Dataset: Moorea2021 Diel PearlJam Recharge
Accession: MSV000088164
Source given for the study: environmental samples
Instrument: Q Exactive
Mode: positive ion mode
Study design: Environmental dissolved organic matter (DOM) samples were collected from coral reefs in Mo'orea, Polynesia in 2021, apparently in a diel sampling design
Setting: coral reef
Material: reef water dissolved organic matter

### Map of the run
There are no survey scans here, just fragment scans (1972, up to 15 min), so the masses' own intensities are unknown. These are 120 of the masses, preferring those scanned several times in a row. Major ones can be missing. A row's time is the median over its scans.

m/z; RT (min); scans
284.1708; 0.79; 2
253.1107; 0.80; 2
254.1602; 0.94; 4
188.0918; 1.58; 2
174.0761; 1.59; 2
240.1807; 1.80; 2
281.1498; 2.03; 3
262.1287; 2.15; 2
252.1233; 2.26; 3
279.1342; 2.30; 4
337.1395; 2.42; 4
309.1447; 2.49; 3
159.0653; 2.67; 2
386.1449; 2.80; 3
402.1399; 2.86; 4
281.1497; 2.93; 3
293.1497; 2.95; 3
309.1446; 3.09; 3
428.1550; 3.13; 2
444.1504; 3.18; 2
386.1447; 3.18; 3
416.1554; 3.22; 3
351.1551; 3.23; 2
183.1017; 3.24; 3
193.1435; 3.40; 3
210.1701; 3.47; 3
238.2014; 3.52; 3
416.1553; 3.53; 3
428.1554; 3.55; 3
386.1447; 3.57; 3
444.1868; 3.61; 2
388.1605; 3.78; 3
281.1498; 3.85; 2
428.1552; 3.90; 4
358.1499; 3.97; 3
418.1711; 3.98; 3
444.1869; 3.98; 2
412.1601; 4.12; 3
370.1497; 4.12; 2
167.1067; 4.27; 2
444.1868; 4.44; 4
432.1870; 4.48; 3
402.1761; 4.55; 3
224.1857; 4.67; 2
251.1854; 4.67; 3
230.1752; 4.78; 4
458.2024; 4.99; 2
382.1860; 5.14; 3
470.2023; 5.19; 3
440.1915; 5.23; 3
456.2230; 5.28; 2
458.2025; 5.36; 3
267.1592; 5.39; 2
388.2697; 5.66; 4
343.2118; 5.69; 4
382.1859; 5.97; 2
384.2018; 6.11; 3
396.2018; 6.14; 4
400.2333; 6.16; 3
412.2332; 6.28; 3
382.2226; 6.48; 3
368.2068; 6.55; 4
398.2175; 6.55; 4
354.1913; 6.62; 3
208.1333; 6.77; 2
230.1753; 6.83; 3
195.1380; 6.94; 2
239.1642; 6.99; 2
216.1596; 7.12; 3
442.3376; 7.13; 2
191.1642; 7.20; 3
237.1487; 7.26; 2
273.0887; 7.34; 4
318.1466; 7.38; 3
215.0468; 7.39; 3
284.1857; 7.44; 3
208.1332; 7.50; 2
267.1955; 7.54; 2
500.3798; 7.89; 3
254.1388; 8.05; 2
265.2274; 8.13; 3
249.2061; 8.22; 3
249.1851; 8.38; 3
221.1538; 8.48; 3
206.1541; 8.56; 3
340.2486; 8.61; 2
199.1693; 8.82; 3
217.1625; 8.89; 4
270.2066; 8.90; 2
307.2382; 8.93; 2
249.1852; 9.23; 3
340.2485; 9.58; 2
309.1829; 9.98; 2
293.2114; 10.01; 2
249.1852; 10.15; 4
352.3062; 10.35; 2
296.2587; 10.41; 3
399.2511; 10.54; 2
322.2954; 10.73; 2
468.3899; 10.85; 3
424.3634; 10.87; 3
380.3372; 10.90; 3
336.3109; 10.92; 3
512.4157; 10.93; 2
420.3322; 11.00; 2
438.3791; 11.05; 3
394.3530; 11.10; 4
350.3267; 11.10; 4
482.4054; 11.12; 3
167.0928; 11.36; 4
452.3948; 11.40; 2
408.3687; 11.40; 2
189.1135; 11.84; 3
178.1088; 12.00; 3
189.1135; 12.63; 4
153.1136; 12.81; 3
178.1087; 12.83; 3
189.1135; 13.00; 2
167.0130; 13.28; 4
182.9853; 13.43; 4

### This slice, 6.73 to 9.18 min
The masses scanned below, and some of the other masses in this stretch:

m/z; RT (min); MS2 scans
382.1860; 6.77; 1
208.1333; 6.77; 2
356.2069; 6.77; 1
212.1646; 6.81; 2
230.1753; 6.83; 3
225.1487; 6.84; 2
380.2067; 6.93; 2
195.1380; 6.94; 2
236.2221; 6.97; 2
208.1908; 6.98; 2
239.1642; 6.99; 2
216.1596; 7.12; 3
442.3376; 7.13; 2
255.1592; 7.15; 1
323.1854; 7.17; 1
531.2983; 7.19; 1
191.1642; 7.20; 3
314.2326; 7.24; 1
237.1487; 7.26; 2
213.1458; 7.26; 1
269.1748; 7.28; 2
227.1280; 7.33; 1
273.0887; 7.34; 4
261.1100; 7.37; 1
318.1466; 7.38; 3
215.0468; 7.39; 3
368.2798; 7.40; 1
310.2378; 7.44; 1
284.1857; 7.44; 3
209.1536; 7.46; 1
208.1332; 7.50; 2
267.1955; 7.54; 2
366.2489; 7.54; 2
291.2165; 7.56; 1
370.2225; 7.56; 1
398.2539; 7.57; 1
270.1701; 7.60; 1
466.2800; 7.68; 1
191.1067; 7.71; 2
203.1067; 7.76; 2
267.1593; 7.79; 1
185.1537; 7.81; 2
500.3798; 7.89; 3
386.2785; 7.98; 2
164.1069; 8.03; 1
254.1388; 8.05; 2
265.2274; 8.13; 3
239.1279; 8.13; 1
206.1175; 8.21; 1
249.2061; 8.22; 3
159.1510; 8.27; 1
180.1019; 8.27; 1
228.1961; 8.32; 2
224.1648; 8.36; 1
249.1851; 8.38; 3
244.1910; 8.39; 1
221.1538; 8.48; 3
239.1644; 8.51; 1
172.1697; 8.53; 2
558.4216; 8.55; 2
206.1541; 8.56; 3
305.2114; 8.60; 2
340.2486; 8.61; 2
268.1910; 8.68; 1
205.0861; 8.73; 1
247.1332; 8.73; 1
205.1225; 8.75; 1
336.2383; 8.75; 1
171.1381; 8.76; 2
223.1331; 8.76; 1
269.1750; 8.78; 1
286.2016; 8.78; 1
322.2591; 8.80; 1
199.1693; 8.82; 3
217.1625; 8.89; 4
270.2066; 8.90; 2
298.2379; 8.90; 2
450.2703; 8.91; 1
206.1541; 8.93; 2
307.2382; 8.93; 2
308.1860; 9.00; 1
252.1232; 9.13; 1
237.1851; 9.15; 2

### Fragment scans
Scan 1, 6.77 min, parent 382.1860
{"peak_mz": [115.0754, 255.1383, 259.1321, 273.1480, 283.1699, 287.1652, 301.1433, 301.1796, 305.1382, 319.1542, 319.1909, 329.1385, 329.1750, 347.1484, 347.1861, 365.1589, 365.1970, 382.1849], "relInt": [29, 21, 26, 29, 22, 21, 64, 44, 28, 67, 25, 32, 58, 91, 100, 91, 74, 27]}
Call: C19H28NO7+; most likely C19H24O7 as [M+NH4]+. No structure assigned.
Peak assignments:
  382.1849: C19H28NO7+ precursor
  365.1589: C19H25O7+ (NH3 lost)
  347.1484: C19H23O6+ (H2O + NH3 lost)
  329.1385: C19H21O5+ (2 H2O + NH3 lost)
  319.1542: C18H23O5+ (CH5NO2 lost)
  305.1382: C17H21O5+ (C2H7NO2 lost)
  301.1433: C18H21O4+
  287.1652: C18H23O3+ (CH5NO4 lost)
  273.1480: C17H21O3+
  255.1383: C17H19O2+
  115.0754: C6H11O2+

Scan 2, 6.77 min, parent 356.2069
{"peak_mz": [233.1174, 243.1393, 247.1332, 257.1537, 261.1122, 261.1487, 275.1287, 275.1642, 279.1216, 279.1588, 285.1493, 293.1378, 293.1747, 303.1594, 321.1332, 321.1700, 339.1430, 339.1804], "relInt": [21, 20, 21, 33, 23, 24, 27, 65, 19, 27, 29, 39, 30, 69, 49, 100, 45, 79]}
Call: C18H30NO6+; most likely C18H26O6 as [M+NH4]+. No structure assigned.
Peak assignments:
  339.1804: C18H27O6+ (NH3 lost)
  321.1700: C18H25O5+ (H2O + NH3 lost)
  303.1594: C18H23O4+ (2 H2O + NH3 lost)
  293.1747: C17H25O4+ (CH5NO2 lost)
  293.1378: C16H21O5+
  285.1493: C18H21O3+
  279.1588: C16H23O4+ (C2H7NO2 lost)
  275.1642: C17H23O3+
  275.1287: C16H19O4+
  261.1487: C16H21O3+
  261.1122: C15H17O4+
  257.1537: C17H21O2+
  247.1332: C15H19O3+

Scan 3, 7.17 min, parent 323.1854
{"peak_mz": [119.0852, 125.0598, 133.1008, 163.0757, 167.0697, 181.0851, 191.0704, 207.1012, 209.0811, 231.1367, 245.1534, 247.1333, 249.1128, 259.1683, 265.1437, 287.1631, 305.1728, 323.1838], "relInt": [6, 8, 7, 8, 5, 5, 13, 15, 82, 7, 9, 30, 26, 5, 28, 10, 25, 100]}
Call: C18H27O5+; most likely C18H26O5 as [M+H]+. No structure assigned.
Peak assignments:
  323.1838: C18H27O5+ precursor
  265.1437: C15H21O4+ (C3H6O lost)
  249.1128: C14H17O4+ (C4H10O lost)
  247.1333: C15H19O3+ (C3H8O2 lost)
  245.1534: C16H21O2+ (C2H6O3 lost)
  209.0811: C11H13O4+
  207.1012: C12H15O3+
  191.0704: C11H11O3+
  167.0697: C9H11O3+
  163.0757: C10H11O2+
  133.1008: C10H13+
  125.0598: C7H9O2+
  119.0852: C9H11+

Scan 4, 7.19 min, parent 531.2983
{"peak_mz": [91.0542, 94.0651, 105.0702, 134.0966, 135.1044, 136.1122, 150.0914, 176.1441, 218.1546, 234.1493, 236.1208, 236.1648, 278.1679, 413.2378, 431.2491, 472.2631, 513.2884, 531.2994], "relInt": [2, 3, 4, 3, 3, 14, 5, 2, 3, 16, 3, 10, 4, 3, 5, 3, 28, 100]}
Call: Losses from the precursor: H2O to 513.2884. By mass alone: 150.0914 C9H12NO+, 136.1122 C9H14N+, 134.0966 C9H12N+, 105.0702 C8H9+, 94.0651 C6H8N+, 91.0542 C7H7+.

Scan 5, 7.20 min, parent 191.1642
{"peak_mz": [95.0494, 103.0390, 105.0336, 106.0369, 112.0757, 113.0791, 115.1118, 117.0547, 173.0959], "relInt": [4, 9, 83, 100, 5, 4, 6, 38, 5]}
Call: Composition C10H23O3+; not identified further. This scan alone may not settle the call.

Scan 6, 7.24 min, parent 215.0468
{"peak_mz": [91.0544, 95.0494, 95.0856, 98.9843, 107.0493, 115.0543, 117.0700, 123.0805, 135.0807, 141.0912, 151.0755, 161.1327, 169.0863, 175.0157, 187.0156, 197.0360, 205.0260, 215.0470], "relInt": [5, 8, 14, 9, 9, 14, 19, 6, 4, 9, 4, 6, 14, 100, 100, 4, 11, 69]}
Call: C9H12O4P+; most likely C9H11O4P as [M+H]+. No structure assigned.
Peak assignments:
  215.0470: C9H12O4P+ precursor
  187.0156: C7H8O4P+ (C2H4 lost)
  175.0157: C6H8O4P+ (C3H4 lost)
  123.0805: C8H11O+ (CHO3P lost)
  117.0700: C9H9+ (H3PO4 lost)
  115.0543: C9H7+
  107.0493: C7H7O+
  98.9843: H4O4P+
  95.0856: C7H11+
  95.0494: C6H7O+
  91.0544: C7H7+

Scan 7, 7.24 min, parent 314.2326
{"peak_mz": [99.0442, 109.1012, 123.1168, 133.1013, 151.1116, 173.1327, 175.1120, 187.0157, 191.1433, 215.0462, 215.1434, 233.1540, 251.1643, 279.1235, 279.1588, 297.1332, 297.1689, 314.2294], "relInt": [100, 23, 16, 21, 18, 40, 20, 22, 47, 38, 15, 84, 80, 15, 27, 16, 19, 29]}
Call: C17H32NO4+; most likely C17H28O4 as [M+NH4]+. No structure assigned.
Peak assignments:
  314.2294: C17H32NO4+ precursor
  251.1643: C15H23O3+
  233.1540: C15H21O2+
  215.1434: C15H19O+
  151.1116: C10H15O+
  133.1013: C10H13+
  123.1168: C9H15+
  109.1012: C8H13+
  99.0442: C5H7O2+

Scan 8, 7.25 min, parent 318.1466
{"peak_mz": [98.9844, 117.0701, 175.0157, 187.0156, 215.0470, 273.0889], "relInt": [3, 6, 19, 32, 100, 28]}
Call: Losses from the precursor: C2H7N to 273.0889. Ranked ion formulas (unconfirmed): C14H25NO5P+, score 0.76. If right, neutral C14H24NO5P, [M+H]+. If C14H25NO5P+: assigned ions: 273.0889 C12H18O5P+, 215.0470 C9H12O4P+, 187.0156 C7H8O4P+, 175.0157 C6H8O4P+, 117.0701 C9H9+.

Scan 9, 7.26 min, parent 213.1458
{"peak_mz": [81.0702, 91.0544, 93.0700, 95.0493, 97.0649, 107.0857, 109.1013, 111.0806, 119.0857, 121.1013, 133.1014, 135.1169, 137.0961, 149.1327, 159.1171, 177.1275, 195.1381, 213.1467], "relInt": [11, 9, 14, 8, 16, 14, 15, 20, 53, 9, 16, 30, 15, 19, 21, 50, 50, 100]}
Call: By mass alone: 137.0961 C9H13O+.

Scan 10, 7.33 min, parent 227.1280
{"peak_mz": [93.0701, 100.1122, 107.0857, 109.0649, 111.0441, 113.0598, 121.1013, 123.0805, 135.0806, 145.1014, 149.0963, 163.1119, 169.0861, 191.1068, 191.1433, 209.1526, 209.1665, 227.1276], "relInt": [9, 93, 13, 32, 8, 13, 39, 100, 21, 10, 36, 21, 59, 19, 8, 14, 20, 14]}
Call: C12H19O4+; most likely C12H18O4 as [M+H]+. No structure assigned.
Peak assignments:
  227.1276: C12H19O4+ precursor
  191.1068: C12H15O2+ (2 H2O lost)
  169.0861: C9H13O3+ (C3H6O lost)
  163.1119: C11H15O+ (CH2O2 + H2O lost)
  149.0963: C10H13O+ (C2H6O3 lost)
  145.1014: C11H13+
  135.0806: C9H11O+ (C3H8O3 lost)
  123.0805: C8H11O+
  121.1013: C9H13+
  113.0598: C6H9O2+
  111.0441: C6H7O2+
  109.0649: C7H9O+
  107.0857: C8H11+
  93.0701: C7H9+

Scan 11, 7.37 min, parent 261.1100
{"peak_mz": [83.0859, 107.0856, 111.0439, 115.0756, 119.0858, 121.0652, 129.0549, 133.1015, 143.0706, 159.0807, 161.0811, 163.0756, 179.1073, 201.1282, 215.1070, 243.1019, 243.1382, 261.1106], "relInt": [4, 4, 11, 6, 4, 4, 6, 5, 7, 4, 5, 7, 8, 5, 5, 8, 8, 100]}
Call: C13H18NaO4+; most likely C13H18O4 as [M+Na]+. No structure assigned. This scan alone may not settle the call.
Peak assignments:
  261.1106: C13H18NaO4+ precursor
  179.1073: C11H15O2+ (C2H3NaO2 lost)
  163.0756: C10H11O2+ (C3H7NaO2 lost)
  161.0811: C7H13O4+
  159.0807: C11H11O+
  143.0706: C7H11O3+
  133.1015: C10H13+
  129.0549: C6H9O3+
  121.0652: C8H9O+
  119.0858: C9H11+
  115.0756: C6H11O2+
  111.0439: C6H7O2+
  107.0856: C8H11+
  83.0859: C6H11+

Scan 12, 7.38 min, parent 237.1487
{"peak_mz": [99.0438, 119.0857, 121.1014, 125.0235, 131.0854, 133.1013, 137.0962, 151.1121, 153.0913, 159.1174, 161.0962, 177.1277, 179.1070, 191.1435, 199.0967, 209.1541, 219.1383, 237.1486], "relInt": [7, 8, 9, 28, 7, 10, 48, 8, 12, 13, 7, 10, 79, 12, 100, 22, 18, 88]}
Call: Composition C14H21O3+; not identified further.
Peak assignments:
  237.1486: C14H21O3+ precursor
  219.1383: C14H19O2+ (H2O lost)
  209.1541: C13H21O2+ (CO lost)
  191.1435: C13H19O+ (CH2O2 lost)
  179.1070: C11H15O2+ (C3H6O lost)
  177.1277: C12H17O+ (C2H4O2 lost)
  161.0962: C11H13O+ (C3H8O2 lost)
  159.1174: C12H15+ (C2H6O3 lost)
  153.0913: C9H13O2+ (C5H8O lost)
  151.1121: C10H15O+ (C4H6O2 lost)
  137.0962: C9H13O+
  133.1013: C10H13+
  131.0854: C10H11+
  125.0235: C6H5O3+
  121.1014: C9H13+
  119.0857: C9H11+
  99.0438: C5H7O2+

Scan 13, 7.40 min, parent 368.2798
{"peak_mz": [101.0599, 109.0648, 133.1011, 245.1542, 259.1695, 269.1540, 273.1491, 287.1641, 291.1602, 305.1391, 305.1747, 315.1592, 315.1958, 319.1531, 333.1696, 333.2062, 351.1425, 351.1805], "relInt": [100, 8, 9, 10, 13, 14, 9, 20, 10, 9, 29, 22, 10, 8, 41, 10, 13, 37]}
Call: C21H38NO4+; most likely C21H34O4 as [M+NH4]+. No structure assigned. Much of the strong signal is not assigned to this ion.

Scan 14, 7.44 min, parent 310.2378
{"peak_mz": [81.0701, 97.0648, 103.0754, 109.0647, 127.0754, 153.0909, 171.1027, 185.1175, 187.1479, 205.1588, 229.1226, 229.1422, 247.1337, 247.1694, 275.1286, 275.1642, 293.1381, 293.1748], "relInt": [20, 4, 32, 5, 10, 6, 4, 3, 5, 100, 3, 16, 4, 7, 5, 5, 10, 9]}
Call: C18H32NO3+; most likely C18H28O3 as [M+NH4]+. No structure assigned.
Peak assignments:
  247.1694: C16H23O2+
  205.1588: C14H21O+
  153.0909: C9H13O2+
  127.0754: C7H11O2+
  109.0647: C7H9O+
  103.0754: C5H11O2+
  81.0701: C6H9+

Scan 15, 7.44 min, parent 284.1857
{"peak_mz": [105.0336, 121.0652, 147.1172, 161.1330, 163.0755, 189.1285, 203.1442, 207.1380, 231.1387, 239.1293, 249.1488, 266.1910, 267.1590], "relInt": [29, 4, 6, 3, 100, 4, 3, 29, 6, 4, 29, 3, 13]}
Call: C15H26NO4+; most likely C15H22O4 as [M+NH4]+. No structure assigned.

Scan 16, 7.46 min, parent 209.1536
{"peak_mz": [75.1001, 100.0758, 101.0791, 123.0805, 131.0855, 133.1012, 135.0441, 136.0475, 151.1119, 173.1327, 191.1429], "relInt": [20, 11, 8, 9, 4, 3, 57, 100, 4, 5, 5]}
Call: C13H21O2+; most likely C13H20O2 as [M+H]+. No structure assigned.

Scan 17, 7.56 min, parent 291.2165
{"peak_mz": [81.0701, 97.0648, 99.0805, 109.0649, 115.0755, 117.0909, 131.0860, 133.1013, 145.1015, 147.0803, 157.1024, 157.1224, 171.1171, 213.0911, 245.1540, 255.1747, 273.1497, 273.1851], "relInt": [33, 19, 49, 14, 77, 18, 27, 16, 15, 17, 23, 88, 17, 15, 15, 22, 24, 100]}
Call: C15H31O5+; most likely C15H30O5 as [M+H]+. No structure assigned.
Peak assignments:
  157.1224: C9H17O2+
  147.0803: C10H11O+
  145.1015: C11H13+
  133.1013: C10H13+
  131.0860: C10H11+
  117.0909: C6H13O2+
  115.0755: C6H11O2+
  109.0649: C7H9O+
  99.0805: C6H11O+
  97.0648: C6H9O+
  81.0701: C6H9+

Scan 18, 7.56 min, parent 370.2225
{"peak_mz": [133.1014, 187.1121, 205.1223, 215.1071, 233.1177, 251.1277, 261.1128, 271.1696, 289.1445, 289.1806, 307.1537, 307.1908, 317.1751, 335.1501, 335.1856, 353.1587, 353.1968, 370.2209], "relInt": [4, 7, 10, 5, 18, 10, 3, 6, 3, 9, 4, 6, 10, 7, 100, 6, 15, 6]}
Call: C19H32NO6+; most likely C19H28O6 as [M+NH4]+. No structure assigned.
Peak assignments:
  370.2209: C19H32NO6+ precursor
  353.1968: C19H29O6+ (NH3 lost)
  335.1856: C19H27O5+ (H2O + NH3 lost)
  317.1751: C19H25O4+ (2 H2O + NH3 lost)
  307.1908: C18H27O4+ (CH5NO2 lost)
  289.1806: C18H25O3+
  271.1696: C18H23O2+
  251.1277: C14H19O4+
  205.1223: C13H17O2+
  187.1121: C13H15O+

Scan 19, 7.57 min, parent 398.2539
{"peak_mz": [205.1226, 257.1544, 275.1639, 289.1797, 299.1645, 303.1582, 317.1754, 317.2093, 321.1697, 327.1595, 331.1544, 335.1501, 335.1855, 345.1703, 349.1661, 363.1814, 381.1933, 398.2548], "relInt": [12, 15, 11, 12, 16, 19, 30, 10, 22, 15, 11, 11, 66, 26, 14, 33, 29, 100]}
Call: Best ion formula, uncertain: C21H36NO6+.

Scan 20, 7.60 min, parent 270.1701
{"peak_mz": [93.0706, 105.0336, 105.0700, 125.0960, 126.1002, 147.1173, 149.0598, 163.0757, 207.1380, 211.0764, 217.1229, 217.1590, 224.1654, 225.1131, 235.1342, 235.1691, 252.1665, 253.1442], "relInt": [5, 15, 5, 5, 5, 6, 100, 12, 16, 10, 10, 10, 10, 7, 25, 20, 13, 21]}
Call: C14H24NO4+; most likely C14H20O4 as [M+NH4]+. No structure assigned.

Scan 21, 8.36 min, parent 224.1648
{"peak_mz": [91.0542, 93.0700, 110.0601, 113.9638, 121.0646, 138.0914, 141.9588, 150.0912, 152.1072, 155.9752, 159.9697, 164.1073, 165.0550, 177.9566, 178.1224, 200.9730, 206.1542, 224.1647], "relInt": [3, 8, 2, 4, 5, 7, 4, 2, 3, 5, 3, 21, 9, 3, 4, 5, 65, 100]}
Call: C13H22NO2+; most likely C13H21NO2 as [M+H]+. No structure assigned.
Peak assignments:
  224.1647: C13H22NO2+ precursor
  206.1542: C13H20NO+ (H2O lost)
  178.1224: C11H16NO+ (C2H6O lost)
  164.1073: C10H14NO+ (C3H8O lost)
  152.1072: C9H14NO+ (C4H8O lost)
  138.0914: C8H12NO+ (C5H10O lost)
  121.0646: C8H9O+
  93.0700: C7H9+

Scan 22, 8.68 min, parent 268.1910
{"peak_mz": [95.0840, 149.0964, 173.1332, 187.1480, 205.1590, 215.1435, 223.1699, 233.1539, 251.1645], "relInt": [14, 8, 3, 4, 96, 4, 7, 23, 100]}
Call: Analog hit: Ambrosic acid | C=C(C(=O)O)C1CC2(C)C(=O)CCC23OC1CC3C | [M+NH4]+ | delta -13.9793 | +H2 -O. 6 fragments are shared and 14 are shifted. So [M+NH4]+ of C15H22O3. The scaffold is a hypothesis.
Peak assignments:
  251.1645: C15H23O3+ (NH3 lost)
  233.1539: C15H21O2+ (H2O + NH3 lost)
  215.1435: C15H19O+ (2 H2O + NH3 lost)
  205.1590: C14H21O+ (CH5NO2 lost)
  187.1480: C14H19+
  173.1332: C13H17+
  149.0964: C10H13O+

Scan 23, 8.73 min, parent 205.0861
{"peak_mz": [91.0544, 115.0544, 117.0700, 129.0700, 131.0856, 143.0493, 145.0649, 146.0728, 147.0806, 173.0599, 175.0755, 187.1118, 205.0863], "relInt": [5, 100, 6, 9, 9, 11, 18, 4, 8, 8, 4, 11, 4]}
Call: Composition C12H13O3+; not identified further.
Peak assignments:
  205.0863: C12H13O3+ precursor
  173.0599: C11H9O2+ (CH4O lost)
  147.0806: C10H11O+ (C2H2O2 lost)
  145.0649: C10H9O+ (C2H4O2 lost)
  143.0493: C10H7O+ (C2H6O2 lost)
  131.0856: C10H11+ (C2H2O3 lost)
  129.0700: C10H9+ (C2H4O3 lost)
  117.0700: C9H9+ (C3H4O3 lost)
  115.0544: C9H7+ (C3H6O3 lost)
  91.0544: C7H7+

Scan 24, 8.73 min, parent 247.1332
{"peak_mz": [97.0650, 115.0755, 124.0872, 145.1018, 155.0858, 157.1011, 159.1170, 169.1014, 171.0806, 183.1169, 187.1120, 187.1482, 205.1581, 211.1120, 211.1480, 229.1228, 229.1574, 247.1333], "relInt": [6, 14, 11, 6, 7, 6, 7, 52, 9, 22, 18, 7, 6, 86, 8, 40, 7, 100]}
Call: Composition C15H19O3+; not identified further.
Peak assignments:
  247.1333: C15H19O3+ precursor
  229.1228: C15H17O2+ (H2O lost)
  211.1120: C15H15O+ (2 H2O lost)
  187.1120: C13H15O+ (C2H4O2 lost)
  183.1169: C14H15+ (CH2O2 + H2O lost)
  171.0806: C12H11O+ (C3H8O2 lost)
  169.1014: C13H13+ (C2H6O3 lost)
  159.1170: C12H15+ (C3H4O3 lost)
  157.1011: C12H13+ (C3H6O3 lost)
  155.0858: C12H11+ (C3H8O3 lost)
  145.1018: C11H13+
  115.0755: C6H11O2+
  97.0650: C6H9O+

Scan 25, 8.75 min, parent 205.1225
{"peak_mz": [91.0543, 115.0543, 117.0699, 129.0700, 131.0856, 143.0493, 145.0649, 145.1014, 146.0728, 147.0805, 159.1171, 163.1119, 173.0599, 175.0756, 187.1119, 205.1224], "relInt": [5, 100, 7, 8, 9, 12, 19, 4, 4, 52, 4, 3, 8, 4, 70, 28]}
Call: Composition C13H17O2+; not identified further.
Peak assignments:
  205.1224: C13H17O2+ precursor
  187.1119: C13H15O+ (H2O lost)
  175.0756: C11H11O2+ (C2H6 lost)
  159.1171: C12H15+ (CH2O2 lost)
  147.0805: C10H11O+ (C3H6O lost)
  145.1014: C11H13+ (C2H4O2 lost)
  145.0649: C10H9O+ (C3H8O lost)
  143.0493: C10H7O+
  131.0856: C10H11+ (C3H6O2 lost)
  129.0700: C10H9+ (C3H8O2 lost)
  117.0699: C9H9+ (C4H8O2 lost)
  115.0543: C9H7+ (C4H10O2 lost)
  91.0543: C7H7+

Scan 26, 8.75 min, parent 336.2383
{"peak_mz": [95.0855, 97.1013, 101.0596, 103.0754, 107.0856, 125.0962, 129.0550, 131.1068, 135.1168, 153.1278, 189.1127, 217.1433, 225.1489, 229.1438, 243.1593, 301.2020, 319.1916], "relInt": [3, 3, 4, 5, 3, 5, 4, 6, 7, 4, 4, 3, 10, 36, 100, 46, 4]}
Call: C16H34NO6+; most likely C16H30O6 as [M+NH4]+. No structure assigned.
Peak assignments:
  301.2020: C16H29O5+ (H2O + NH3 lost)
  243.1593: C13H23O4+
  225.1489: C13H21O3+
  189.1127: C9H17O4+
  153.1278: C10H17O+
  135.1168: C10H15+
  131.1068: C7H15O2+
  125.0962: C8H13O+
  103.0754: C5H11O2+
  101.0596: C5H9O2+

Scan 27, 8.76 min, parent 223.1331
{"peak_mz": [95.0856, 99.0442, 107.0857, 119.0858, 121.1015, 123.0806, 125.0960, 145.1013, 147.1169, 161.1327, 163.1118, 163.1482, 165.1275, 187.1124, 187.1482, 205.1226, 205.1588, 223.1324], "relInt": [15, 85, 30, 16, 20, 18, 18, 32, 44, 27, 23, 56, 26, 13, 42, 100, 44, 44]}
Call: Composition C13H19O3+; not identified further.
Peak assignments:
  223.1324: C13H19O3+ precursor
  205.1226: C13H17O2+ (H2O lost)
  187.1124: C13H15O+ (2 H2O lost)
  165.1275: C11H17O+ (C2H2O2 lost)
  163.1118: C11H15O+ (C2H4O2 lost)
  161.1327: C12H17+ (CH2O3 lost)
  147.1169: C11H15+ (C2H4O3 lost)
  145.1013: C11H13+ (C2H6O3 lost)
  125.0960: C8H13O+ (C5H6O2 lost)
  123.0806: C8H11O+
  121.1015: C9H13+
  119.0858: C9H11+
  107.0857: C8H11+
  99.0442: C5H7O2+
  95.0856: C7H11+

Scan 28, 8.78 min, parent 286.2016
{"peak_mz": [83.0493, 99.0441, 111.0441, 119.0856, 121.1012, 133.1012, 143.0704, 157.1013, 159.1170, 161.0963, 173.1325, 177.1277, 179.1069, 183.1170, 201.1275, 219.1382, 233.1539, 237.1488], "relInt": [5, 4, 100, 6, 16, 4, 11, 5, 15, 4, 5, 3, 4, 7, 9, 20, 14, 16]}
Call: Composition C15H28NO4+; not identified further.
Peak assignments:
  237.1488: C14H21O3+
  233.1539: C15H21O2+ (2 H2O + NH3 lost)
  219.1382: C14H19O2+
  201.1275: C14H17O+
  183.1170: C14H15+
  173.1325: C13H17+
  159.1170: C12H15+
  157.1013: C12H13+
  143.0704: C7H11O3+
  133.1012: C10H13+
  121.1012: C9H13+
  119.0856: C9H11+
  111.0441: C6H7O2+
  83.0493: C5H7O+

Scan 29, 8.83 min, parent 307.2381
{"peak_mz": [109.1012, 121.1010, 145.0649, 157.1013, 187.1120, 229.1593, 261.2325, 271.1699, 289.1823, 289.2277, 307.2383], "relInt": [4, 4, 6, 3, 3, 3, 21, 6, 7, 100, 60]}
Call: C18H31N2O2+; most likely C18H30N2O2 as [M+H]+. No structure assigned.
Peak assignments:
  307.2383: C18H31N2O2+ precursor
  289.2277: C18H29N2O+ (H2O lost)
  261.2325: C17H29N2+ (CH2O2 lost)
  145.0649: C10H9O+

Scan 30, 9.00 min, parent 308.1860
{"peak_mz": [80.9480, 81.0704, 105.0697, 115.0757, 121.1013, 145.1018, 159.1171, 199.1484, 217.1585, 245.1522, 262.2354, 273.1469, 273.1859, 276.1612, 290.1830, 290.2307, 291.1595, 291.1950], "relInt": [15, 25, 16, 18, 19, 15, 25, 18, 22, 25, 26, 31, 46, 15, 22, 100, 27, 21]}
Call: Losses from the precursor: NH3 to 291.1595. By mass alone: 159.1171 C12H15+, 145.1018 C11H13+, 121.1013 C9H13+, 115.0757 C6H11O2+, 105.0697 C8H9+, 81.0704 C6H9+.

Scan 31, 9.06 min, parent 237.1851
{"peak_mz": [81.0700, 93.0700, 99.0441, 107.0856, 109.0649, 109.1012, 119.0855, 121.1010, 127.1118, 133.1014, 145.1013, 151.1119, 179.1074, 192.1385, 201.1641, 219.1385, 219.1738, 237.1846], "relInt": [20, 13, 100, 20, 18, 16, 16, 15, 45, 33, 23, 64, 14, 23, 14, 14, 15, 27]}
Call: Composition C15H25O2+; not identified further.
Peak assignments:
  237.1846: C15H25O2+ precursor
  219.1738: C15H23O+ (H2O lost)
  201.1641: C15H21+ (2 H2O lost)
  179.1074: C11H15O2+ (C4H10 lost)
  151.1119: C10H15O+ (C5H10O lost)
  133.1014: C10H13+
  127.1118: C8H15O+
  121.1010: C9H13+
  119.0855: C9H11+
  109.1012: C8H13+
  109.0649: C7H9O+
  107.0856: C8H11+
  99.0441: C5H7O2+
  93.0700: C7H9+
  81.0700: C6H9+

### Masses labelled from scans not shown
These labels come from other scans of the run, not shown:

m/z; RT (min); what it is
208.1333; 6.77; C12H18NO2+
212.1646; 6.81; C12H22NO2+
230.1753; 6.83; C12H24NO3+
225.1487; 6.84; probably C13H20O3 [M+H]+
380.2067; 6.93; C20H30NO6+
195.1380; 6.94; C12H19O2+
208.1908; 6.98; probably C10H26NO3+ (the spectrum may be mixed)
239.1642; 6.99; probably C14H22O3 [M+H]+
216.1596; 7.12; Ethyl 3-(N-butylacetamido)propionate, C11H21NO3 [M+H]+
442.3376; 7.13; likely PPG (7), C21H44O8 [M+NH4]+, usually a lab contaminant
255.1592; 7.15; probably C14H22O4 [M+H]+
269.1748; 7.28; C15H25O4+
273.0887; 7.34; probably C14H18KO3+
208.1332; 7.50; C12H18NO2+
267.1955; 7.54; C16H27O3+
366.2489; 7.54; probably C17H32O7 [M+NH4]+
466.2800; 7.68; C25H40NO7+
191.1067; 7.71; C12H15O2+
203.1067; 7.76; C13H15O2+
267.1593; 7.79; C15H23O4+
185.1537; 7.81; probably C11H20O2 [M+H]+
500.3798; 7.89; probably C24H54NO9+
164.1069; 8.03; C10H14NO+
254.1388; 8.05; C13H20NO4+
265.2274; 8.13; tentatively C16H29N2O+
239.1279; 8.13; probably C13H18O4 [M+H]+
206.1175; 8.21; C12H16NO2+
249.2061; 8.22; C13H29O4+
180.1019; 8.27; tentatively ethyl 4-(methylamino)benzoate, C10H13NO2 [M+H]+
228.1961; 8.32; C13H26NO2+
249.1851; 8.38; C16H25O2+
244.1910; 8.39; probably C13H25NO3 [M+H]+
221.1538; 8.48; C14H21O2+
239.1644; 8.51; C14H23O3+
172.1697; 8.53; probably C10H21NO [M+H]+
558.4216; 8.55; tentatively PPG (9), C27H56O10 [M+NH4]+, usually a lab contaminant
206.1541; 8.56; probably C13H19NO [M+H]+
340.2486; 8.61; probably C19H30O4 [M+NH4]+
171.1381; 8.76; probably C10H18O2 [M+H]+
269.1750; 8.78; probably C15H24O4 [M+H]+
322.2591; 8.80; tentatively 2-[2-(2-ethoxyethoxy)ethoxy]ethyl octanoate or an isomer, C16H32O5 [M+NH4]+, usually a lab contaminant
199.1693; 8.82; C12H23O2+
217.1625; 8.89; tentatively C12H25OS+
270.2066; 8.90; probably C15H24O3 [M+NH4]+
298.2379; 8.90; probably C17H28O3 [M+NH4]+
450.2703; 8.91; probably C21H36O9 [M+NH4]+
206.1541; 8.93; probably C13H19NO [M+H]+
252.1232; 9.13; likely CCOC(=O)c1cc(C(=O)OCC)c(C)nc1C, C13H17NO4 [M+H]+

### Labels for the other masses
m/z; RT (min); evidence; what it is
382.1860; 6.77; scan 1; probably C19H24O7 [M+NH4]+
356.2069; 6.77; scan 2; probably C18H26O6 [M+NH4]+
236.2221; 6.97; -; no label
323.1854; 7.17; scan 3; probably C18H26O5 [M+H]+
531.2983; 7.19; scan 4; no label
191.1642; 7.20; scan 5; probably C10H23O3+
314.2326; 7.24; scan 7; probably C17H28O4 [M+NH4]+
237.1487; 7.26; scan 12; C14H21O3+
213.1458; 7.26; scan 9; no label
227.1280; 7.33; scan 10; probably C12H18O4 [M+H]+
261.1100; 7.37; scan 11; probably C13H18O4 [M+Na]+
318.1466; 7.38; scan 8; no label
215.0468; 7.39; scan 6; probably C9H11O4P [M+H]+
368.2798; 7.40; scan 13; probably C21H34O4 [M+NH4]+ (the spectrum may be mixed)
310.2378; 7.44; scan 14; probably C18H28O3 [M+NH4]+
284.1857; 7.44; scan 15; probably C15H22O4 [M+NH4]+
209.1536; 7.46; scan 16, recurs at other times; probably C13H20O2 [M+H]+ (perhaps background, or a peak's tail)
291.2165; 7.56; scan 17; probably C15H30O5 [M+H]+
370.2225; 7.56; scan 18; probably C19H28O6 [M+NH4]+
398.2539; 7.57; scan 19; tentatively C21H36NO6+
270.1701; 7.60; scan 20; probably C14H20O4 [M+NH4]+
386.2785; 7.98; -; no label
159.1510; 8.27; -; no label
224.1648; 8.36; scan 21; probably C13H21NO2 [M+H]+
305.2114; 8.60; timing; probably [M+H-H2O]+ of the molecule that gives 340.2486 (C19H30O4)
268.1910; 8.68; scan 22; probably C15H22O3 [M+NH4]+
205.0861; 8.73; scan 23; C12H13O3+
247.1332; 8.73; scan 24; C15H19O3+
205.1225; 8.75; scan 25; C13H17O2+
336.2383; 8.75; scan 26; probably C16H30O6 [M+NH4]+
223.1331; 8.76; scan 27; C13H19O3+
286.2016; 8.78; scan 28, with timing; probably [M+NH4]+ of the molecule that gives 269.1750 (C15H24O4)
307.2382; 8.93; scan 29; probably C18H30N2O2 [M+H]+
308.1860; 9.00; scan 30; no label
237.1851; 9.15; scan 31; C15H25O2+

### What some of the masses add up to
- At 8.61 min, 2 masses probably come from one molecule, C19H30O4: 340.2486 [M+NH4]+ and 305.2114 [M+H-H2O]+.
- At 8.78 min, 2 masses probably come from one molecule, C15H24O4: 269.1750 [M+H]+ and 286.2016 [M+NH4]+.